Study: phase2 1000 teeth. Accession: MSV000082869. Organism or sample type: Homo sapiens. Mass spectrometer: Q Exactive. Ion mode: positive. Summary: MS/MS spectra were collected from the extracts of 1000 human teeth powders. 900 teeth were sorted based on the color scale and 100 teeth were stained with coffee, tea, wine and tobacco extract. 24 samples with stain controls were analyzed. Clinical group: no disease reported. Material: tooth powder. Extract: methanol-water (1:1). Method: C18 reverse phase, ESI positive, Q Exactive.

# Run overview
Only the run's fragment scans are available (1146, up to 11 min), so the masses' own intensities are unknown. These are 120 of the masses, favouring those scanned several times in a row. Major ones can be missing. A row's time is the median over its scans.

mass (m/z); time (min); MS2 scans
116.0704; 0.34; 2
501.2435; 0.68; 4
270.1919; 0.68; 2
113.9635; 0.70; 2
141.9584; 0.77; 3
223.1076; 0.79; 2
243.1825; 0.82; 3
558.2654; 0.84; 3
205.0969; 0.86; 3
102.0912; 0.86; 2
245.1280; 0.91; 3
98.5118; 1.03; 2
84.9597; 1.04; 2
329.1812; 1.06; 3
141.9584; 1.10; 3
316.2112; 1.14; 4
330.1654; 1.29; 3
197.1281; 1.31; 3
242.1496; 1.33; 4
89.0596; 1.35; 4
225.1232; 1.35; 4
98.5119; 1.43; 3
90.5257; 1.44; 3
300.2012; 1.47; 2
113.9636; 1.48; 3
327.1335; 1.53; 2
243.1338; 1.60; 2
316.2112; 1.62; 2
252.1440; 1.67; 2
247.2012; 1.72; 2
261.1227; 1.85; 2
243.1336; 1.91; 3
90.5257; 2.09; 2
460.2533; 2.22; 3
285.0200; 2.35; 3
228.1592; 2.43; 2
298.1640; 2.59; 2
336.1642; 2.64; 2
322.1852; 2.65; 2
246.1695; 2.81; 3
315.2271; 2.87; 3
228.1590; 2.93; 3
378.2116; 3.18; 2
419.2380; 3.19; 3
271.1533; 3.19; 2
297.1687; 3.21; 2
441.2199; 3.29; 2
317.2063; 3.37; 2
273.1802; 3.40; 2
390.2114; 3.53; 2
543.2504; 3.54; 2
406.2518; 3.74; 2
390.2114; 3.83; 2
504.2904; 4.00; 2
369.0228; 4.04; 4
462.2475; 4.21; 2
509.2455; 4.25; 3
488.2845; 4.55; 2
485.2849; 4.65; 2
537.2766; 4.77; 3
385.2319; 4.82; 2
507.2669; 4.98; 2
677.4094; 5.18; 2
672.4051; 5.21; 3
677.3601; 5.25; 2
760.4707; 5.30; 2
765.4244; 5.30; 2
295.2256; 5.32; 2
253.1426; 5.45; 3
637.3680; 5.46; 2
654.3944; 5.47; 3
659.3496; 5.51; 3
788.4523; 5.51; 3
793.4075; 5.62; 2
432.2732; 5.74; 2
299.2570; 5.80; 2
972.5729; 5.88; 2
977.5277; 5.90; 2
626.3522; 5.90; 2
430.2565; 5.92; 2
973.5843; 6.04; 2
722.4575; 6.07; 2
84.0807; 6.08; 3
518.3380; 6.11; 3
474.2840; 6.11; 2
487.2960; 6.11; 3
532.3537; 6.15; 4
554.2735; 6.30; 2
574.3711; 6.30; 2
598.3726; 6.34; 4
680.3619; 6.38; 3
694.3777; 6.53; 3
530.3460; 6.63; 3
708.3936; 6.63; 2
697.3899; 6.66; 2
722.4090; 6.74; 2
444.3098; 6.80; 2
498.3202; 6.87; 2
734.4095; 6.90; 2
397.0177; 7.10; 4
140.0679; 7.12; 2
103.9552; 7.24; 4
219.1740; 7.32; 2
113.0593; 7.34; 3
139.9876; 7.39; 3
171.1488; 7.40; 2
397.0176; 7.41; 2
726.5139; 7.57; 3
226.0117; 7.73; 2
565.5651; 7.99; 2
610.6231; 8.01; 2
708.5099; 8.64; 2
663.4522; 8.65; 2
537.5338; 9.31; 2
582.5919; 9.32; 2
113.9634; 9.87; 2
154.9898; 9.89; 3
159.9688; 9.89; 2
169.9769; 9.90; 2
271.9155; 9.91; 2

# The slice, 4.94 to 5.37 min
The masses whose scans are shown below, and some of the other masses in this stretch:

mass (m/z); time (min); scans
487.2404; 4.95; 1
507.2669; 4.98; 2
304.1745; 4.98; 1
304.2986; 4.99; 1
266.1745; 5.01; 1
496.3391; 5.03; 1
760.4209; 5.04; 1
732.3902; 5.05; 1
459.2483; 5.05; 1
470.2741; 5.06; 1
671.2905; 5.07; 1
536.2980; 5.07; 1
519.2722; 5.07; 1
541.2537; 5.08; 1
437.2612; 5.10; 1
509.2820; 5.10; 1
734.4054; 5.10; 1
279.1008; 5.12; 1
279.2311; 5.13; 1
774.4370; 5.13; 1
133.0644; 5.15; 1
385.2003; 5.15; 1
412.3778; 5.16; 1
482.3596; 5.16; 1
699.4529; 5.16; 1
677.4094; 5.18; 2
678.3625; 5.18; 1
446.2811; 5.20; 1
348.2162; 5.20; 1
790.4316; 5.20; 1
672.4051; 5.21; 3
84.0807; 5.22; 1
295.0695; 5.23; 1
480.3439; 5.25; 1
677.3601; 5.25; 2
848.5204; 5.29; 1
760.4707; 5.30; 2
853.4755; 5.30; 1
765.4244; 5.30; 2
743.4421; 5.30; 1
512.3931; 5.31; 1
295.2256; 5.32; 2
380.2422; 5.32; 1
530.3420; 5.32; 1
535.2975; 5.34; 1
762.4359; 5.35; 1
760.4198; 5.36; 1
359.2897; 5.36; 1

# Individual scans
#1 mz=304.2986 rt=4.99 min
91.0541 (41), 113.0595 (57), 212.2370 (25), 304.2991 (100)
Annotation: Ion formula C21H38N+; adduct and structure open. Estimated probability 1.00.
Peak formulas, by exact mass: 304.2991 = C21H38N+ (precursor) | 212.2370 = C14H30N+ (C7H8 lost) | 91.0541 = C7H7+

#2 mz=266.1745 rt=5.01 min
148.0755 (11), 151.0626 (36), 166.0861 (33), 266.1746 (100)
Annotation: Ion C15H24NO3+, likely [M+H]+ of C15H23NO3; structure open. Estimated probability 1.00. Likely class: Benzene and substituted derivatives.
Peak formulas, by exact mass: 266.1746 = C15H24NO3+ (precursor) | 166.0861 = C9H12NO2+ | 151.0626 = C8H9NO2+• | 148.0755 = C9H10NO+
Candidates for C15H23NO3 [M+H]+, with the chance of each: 46% 2-butoxyethyl 4-(dimethylamino)benzoate, CCCCOCCOC(=O)c1ccc(N(C)C)cc1 | 23% 6-hydroxyhexyl 4-(dimethylamino)benzoate, CN(C)c1ccc(C(=O)OCCCCCCO)cc1 | 31% not listed

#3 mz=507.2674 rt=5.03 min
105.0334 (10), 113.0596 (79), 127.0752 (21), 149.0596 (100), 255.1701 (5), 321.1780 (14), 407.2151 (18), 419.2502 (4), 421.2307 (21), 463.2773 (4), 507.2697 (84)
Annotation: Ion C24H40N2NaO8+, likely [M+Na]+ of C24H40N2O8; structure open. This scan alone may not settle the call. Estimated probability 0.86.
Peak formulas, by exact mass: 507.2697 = C24H40N2NaO8+ (precursor) | 321.1780 = C15H26N2NaO4+ | 255.1701 = C13H23N2O3+ | 149.0596 = C9H9O2+ | 127.0752 = C7H11O2+ | 113.0596 = C6H9O2+ | 105.0334 = C7H5O+
Candidates for C24H40N2O8 [M+Na]+, with the chance of each: 8% C=C(C)C(=O)OCCCOC(=O)NCCC(C)(C)CC(C)CNC(=O)OCCOC(=O)C(=C)C (in silico) | 3% C=C(C)C(=O)OCCOC(=O)NCC(C)CC(C)(C)CCNC(=O)OCC(C)OC(=O)C(=C)C | 3% C=C(C)C(=O)OCCOC(=O)NCCCCCCCCCCNC(=O)OCCOC(=O)C(=C)C | 86% not listed

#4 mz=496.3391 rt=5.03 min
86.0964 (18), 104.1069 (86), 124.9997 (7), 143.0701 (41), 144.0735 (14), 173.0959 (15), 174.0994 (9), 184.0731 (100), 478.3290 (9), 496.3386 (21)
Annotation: Fragments are those of a lysophosphatidylcholine. Mass fits LPC 16:0, C24H50NO7P, as [M+H]+. The spectrum gives chain length, not branching or attachment site.
Peak formulas, by exact mass: 496.3386 = C24H51NO7P+ (precursor) | 478.3290 = C24H49NO6P+ (H2O lost) | 184.0731 = C5H15NO4P+ | 173.0959 = C12H13O+ | 143.0701 = C7H11O3+ | 124.9997 = C2H6O4P+ | 104.1069 = C5H14NO+ | 86.0964 = C5H12N+

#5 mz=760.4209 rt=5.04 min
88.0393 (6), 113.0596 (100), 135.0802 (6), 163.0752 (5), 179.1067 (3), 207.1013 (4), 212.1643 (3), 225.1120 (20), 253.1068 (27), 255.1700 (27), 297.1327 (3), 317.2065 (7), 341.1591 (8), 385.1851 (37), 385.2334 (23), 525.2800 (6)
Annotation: Fragments with one fitting formula: 135.0802 C9H11O+, 113.0596 C6H9O2+, 88.0393 C3H6NO2+. Formula: undetermined. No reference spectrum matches.

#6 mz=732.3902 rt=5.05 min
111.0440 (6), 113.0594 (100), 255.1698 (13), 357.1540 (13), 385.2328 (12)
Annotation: Ion formula probably C37H59NNaO12+. Another ion of the same compound would help confirm this. Estimated probability 0.74.
Peak formulas, by exact mass: 385.2328 = C22H34NaO4+ | 357.1540 = C17H25O8+ | 113.0594 = C6H9O2+ | 111.0440 = C6H7O2+

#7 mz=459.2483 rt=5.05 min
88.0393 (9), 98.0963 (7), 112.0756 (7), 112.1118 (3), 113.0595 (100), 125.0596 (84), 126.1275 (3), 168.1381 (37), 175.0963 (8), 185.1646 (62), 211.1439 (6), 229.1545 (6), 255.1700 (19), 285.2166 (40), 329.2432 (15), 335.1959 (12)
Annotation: Ion formula probably C25H35N2O6+. Estimated probability 0.61.
Peak formulas, by exact mass: 335.1959 = C18H27N2O4+ | 285.2166 = C15H29N2O3+ | 255.1700 = C13H23N2O3+ | 229.1545 = C11H21N2O3+ | 211.1439 = C11H19N2O2+ | 185.1646 = C10H21N2O+ | 175.0963 = C8H15O4+ | 168.1381 = C10H18NO+ | 125.0596 = C7H9O2+ | 113.0595 = C6H9O2+ | 112.0756 = C6H10NO+ | 98.0963 = C6H12N+ | 88.0393 = C3H6NO2+

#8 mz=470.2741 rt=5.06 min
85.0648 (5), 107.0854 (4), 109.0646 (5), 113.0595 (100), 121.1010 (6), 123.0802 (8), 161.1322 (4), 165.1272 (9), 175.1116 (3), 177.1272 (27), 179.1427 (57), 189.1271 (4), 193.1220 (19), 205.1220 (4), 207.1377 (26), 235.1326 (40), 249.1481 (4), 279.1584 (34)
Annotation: Ion C24H40NO8+, likely [M+NH4]+ of C24H36O8; structure open. Estimated probability 0.91.
Peak formulas, by exact mass: 279.1584 = C16H23O4+ | 235.1326 = C14H19O3+ | 207.1377 = C13H19O2+ | 193.1220 = C12H17O2+ | 179.1427 = C12H19O+ | 177.1272 = C12H17O+ | 165.1272 = C11H17O+ | 123.0802 = C8H11O+ | 121.1010 = C9H13+ | 113.0595 = C6H9O2+ | 109.0646 = C7H9O+ | 107.0854 = C8H11+ | 85.0648 = C5H9O+

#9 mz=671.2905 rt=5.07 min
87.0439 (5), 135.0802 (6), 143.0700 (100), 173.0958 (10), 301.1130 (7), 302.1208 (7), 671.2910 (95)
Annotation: Fragments with one fitting formula: 143.0700 C7H11O3+, 135.0802 C9H11O+. Formula candidates: C32H47O15+ 0.49. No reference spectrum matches.

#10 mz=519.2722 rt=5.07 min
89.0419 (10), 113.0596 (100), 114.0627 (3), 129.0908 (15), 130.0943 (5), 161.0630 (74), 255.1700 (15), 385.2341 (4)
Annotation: Fragments with one fitting formula: 129.0908 C7H13O2+, 113.0596 C6H9O2+. Formula candidates: C24H43N2O8S+ 0.15. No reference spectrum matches.

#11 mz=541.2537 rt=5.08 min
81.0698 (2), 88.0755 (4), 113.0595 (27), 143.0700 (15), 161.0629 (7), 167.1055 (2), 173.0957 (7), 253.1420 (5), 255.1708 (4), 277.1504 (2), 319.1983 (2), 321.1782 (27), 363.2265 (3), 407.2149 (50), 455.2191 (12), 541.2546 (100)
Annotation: Fragments with one fitting formula: 143.0700 C7H11O3+, 113.0595 C6H9O2+, 88.0755 C4H10NO+. Formula: undetermined. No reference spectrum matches.

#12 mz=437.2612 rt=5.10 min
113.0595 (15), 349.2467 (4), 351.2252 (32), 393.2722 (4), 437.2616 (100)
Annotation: Mass differences fit CO2 to 393.2722. Fragments with one fitting formula: 113.0595 C6H9O2+. Formula candidates: C21H38N2NaO6+ 0.20. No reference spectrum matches.

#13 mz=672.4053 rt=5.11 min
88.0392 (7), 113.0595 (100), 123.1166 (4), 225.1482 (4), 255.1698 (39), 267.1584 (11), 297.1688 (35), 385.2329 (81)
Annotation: Ion formula probably C33H58N3O11+. Estimated probability 0.53.
Peak formulas, by exact mass: 385.2329 = C19H33N2O6+ | 297.1688 = C16H25O5+ | 267.1584 = C15H23O4+ | 255.1698 = C13H23N2O3+ | 123.1166 = C9H15+ | 113.0595 = C6H9O2+ | 88.0392 = C3H6NO2+

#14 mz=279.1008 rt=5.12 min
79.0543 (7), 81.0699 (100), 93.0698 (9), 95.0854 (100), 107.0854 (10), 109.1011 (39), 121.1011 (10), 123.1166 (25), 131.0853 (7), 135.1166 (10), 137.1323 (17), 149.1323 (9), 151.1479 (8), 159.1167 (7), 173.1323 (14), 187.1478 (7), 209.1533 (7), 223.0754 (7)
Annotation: Ion formula probably C18H15O3+.

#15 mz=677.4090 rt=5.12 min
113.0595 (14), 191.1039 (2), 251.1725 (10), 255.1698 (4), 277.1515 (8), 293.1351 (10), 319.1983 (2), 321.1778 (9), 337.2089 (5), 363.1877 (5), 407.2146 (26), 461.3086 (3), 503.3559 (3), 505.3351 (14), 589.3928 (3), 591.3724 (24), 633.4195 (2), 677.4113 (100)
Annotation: Ion formula probably C33H58N4NaO9+. Estimated probability 0.53.
Peak formulas, by exact mass: 677.4113 = C33H58N4NaO9+ (precursor) | 633.4195 = C32H58N4NaO7+ (CO2 lost) | 255.1698 = C13H23N2O3+ | 251.1725 = C12H24N2NaO2+ | 191.1039 = C10H16NaO2+ | 113.0595 = C6H9O2+

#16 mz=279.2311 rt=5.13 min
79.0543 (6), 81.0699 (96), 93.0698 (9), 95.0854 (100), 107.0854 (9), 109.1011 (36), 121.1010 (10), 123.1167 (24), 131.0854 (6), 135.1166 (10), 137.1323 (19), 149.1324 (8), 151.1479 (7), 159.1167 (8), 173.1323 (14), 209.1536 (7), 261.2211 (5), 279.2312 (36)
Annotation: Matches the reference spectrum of FA 18:3: C18H30O2, ion [M+H]+.
Peak formulas, by exact mass: 279.2312 = C18H31O2+ (precursor) | 261.2211 = C18H29O+ (H2O lost) | 209.1536 = C13H21O2+ (C5H10 lost) | 151.1479 = C11H19+ | 149.1324 = C11H17+ | 137.1323 = C10H17+ | 135.1166 = C10H15+ | 131.0854 = C10H11+ | 123.1167 = C9H15+ | 121.1010 = C9H13+ | 109.1011 = C8H13+ | 107.0854 = C8H11+ | 95.0854 = C7H11+ | 93.0698 = C7H9+ | 81.0699 = C6H9+ | 79.0543 = C6H7+

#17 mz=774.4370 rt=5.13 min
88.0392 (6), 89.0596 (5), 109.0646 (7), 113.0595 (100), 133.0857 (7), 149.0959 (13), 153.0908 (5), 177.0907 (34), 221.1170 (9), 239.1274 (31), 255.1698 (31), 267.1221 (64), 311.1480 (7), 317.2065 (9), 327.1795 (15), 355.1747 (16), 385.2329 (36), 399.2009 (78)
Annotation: Fragments with one fitting formula: 149.0959 C10H13O+, 133.0857 C6H13O3+, 113.0595 C6H9O2+, 109.0646 C7H9O+, 89.0596 C4H9O2+, 88.0392 C3H6NO2+. Formula: undetermined. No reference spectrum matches.

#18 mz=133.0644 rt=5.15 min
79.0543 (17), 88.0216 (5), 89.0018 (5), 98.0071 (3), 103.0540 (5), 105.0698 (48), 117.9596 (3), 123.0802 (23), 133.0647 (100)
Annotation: Ion formula C9H9O+; adduct and structure open. Estimated probability 1.00. Likely class: Benzene and substituted derivatives.
Peak formulas, by exact mass: 133.0647 = C9H9O+ (precursor) | 105.0698 = C8H9+ (CO lost) | 103.0540 = C8H7+ (CH2O lost) | 79.0543 = C6H7+ (C3H2O lost)

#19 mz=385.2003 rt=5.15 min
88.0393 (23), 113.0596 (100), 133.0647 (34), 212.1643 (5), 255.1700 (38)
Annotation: Ion formula probably C23H29O5+. This scan alone may not settle the call. Estimated probability 0.81.
Peak formulas, by exact mass: 133.0647 = C9H9O+ | 113.0596 = C6H9O2+

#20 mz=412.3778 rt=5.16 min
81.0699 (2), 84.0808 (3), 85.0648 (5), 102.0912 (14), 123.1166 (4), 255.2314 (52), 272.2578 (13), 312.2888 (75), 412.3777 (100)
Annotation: Ion C25H50NO3+, likely [M+H]+ of C25H49NO3; structure open. Estimated probability 0.90.
Peak formulas, by exact mass: 412.3777 = C25H50NO3+ (precursor) | 312.2888 = C19H38NO2+ | 272.2578 = C16H34NO2+ | 255.2314 = C16H31O2+ | 123.1166 = C9H15+ | 102.0912 = C5H12NO+ | 85.0648 = C5H9O+ | 84.0808 = C5H10N+
Candidates for C25H49NO3 [M+H]+, with the chance of each: 18% CCCCCCCCCCCCCC(=O)OCCN1C(C)(C)CC(O)CC1(C)C (in silico) | 82% not listed

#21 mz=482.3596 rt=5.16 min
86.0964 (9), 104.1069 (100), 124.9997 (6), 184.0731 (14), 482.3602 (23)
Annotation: Probably LPC O-16:0, C24H52NO6P, as [M+H]+. Estimated probability 0.84.
Peak formulas, by exact mass: 482.3602 = C24H53NO6P+ (precursor) | 184.0731 = C5H15NO4P+ | 124.9997 = C2H6O4P+ | 104.1069 = C5H14NO+ | 86.0964 = C5H12N+

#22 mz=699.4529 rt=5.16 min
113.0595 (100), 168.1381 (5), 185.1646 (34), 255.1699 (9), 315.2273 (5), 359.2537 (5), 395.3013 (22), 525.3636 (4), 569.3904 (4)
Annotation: Ion formula probably C35H63N4O10+. Estimated probability 0.51.
Peak formulas, by exact mass: 359.2537 = C18H35N2O5+ | 315.2273 = C16H31N2O4+ | 255.1699 = C13H23N2O3+ | 185.1646 = C10H21N2O+ | 168.1381 = C10H18NO+ | 113.0595 = C6H9O2+

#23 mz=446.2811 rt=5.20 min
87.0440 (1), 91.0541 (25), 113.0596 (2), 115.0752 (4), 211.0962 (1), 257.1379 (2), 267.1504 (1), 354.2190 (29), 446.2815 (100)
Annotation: Tentatively Strepthonium A, CC(C)(C)CC(C)(C)c1ccc(OCCOCC[N+](C)(C)Cc2ccccc2)c(Cl)c1 (C27H41ClNO2, [M]+). Estimated probability 0.64.
Peak formulas, by exact mass: 446.2815 = C27H41ClNO2+ (precursor) | 354.2190 = C20H33ClNO2+ (C7H8 lost) | 267.1504 = C16H24ClO+ | 115.0752 = C6H11O2+ | 113.0596 = C6H9O2+ | 91.0541 = C7H7+ | 87.0440 = C4H7O2+
Candidates for C27H41ClNO2 [M]+, with the chance of each: 64% Strepthonium A, CC(C)(C)CC(C)(C)c1ccc(OCCOCC[N+](C)(C)Cc2ccccc2)c(Cl)c1 | 36% not listed

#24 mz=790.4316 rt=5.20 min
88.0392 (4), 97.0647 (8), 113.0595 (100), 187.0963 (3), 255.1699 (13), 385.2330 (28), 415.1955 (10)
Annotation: Fragments with one fitting formula: 113.0595 C6H9O2+, 97.0647 C6H9O+. Formula: undetermined. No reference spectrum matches.

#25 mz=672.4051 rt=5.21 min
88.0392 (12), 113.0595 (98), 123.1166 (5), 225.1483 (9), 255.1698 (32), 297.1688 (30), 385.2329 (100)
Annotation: Ion formula probably C33H58N3O11+. Estimated probability 0.53.
Peak formulas, by exact mass: 385.2329 = C19H33N2O6+ | 297.1688 = C16H25O5+ | 255.1698 = C13H23N2O3+ | 225.1483 = C13H21O3+ | 123.1166 = C9H15+ | 113.0595 = C6H9O2+ | 88.0392 = C3H6NO2+

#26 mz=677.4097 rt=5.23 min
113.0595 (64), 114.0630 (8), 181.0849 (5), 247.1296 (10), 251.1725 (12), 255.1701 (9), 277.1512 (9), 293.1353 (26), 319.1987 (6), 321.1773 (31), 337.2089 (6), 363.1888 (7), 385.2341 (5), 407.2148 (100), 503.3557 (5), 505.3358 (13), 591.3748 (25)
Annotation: Ion formula probably C33H58N4NaO9+. Estimated probability 0.53.
Peak formulas, by exact mass: 363.1888 = C17H28N2NaO5+ | 255.1701 = C13H23N2O3+ | 251.1725 = C12H24N2NaO2+ | 181.0849 = C10H13O3+ | 113.0595 = C6H9O2+

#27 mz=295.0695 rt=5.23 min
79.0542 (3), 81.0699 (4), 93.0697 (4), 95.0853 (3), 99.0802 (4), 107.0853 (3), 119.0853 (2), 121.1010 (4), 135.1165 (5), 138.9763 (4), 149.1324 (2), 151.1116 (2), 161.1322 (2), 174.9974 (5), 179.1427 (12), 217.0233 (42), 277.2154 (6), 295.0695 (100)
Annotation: [M+H]+ of C18H15PS, probably Triphenylphosphine sulfide, S=P(c1ccccc1)(c1ccccc1)c1ccccc1. This scan alone may not settle the call. Estimated probability 0.77.
Peak formulas, by exact mass: 295.0695 = C18H16PS+ (precursor) | 217.0233 = C12H10PS+ from *P(=S)(c1ccccc1)c1ccccc1 | 138.9763 = C6H4PS+
Candidates for C18H15PS [M+H]+, with the chance of each: 77% Triphenylphosphine sulfide, S=P(c1ccccc1)(c1ccccc1)c1ccccc1 | 23% not listed

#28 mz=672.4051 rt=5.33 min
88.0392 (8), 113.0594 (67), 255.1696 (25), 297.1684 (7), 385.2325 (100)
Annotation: Ion formula probably C33H58N3O11+. Estimated probability 0.53.
Peak formulas, by exact mass: 385.2325 = C19H33N2O6+ | 297.1684 = C16H25O5+ | 255.1696 = C13H23N2O3+ | 113.0594 = C6H9O2+ | 88.0392 = C3H6NO2+

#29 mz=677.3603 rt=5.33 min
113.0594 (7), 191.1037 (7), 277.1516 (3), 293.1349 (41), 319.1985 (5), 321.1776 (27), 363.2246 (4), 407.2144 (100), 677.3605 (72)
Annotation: Ion formula probably C33H54N2NaO11+. Another ion of the same compound would help confirm this. Estimated probability 0.78.
Peak formulas, by exact mass: 677.3605 = C33H54N2NaO11+ (precursor) | 407.2144 = C19H32N2NaO6+ | 321.1776 = C15H26N2NaO4+ | 319.1985 = C16H28N2NaO3+ | 191.1037 = C10H16NaO2+ | 113.0594 = C6H9O2+

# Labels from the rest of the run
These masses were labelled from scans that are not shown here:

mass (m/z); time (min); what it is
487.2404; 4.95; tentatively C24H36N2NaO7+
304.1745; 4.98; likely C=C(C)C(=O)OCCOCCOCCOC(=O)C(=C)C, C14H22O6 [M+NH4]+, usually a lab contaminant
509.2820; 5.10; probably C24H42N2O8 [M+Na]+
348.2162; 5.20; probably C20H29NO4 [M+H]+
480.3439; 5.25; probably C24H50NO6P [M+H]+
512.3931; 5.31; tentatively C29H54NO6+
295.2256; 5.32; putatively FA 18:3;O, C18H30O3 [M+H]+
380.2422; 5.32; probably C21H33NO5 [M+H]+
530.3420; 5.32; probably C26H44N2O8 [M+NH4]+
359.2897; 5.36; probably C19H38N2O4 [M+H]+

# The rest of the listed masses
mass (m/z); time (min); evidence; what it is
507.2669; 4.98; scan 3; probably C24H40N2O8 [M+Na]+
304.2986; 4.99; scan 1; C21H38N+
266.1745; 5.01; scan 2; probably C15H23NO3 [M+H]+
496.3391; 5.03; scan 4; LPC 16:0, C24H50NO7P [M+H]+
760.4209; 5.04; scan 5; unassigned
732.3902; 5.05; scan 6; tentatively C37H59NNaO12+
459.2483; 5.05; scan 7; tentatively C25H35N2O6+
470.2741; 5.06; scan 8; probably C24H36O8 [M+NH4]+
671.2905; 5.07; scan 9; unassigned
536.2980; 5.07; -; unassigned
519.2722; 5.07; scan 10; unassigned
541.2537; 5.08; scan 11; unassigned
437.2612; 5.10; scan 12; unassigned
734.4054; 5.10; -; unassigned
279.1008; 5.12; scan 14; tentatively C18H15O3+
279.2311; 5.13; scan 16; putatively FA 18:3, C18H30O2 [M+H]+
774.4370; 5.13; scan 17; unassigned
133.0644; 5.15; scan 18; C9H9O+
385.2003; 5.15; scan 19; tentatively C23H29O5+
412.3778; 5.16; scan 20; probably C25H49NO3 [M+H]+
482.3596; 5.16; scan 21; likely LPC O-16:0, C24H52NO6P [M+H]+
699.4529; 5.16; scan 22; tentatively C35H63N4O10+
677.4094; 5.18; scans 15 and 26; tentatively C33H58N4NaO9+
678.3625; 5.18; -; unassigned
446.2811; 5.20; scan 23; tentatively Strepthonium A, C27H41ClNO2 [M]+
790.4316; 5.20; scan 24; unassigned
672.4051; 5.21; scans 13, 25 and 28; tentatively C33H58N3O11+
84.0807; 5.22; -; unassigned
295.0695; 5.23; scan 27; likely Triphenylphosphine sulfide, C18H15PS [M+H]+, usually a lab contaminant
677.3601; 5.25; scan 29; tentatively C33H54N2NaO11+
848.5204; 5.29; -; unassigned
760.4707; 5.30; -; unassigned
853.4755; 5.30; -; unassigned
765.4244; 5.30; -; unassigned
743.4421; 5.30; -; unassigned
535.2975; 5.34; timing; probably [M+Na]+ of the molecule that gives 530.3420 (C26H44N2O8)
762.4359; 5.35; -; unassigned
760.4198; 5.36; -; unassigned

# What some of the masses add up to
- At 5.32 min, 2 masses probably come from one molecule, C26H44N2O8: 530.3420 [M+NH4]+ and 535.2975 [M+Na]+.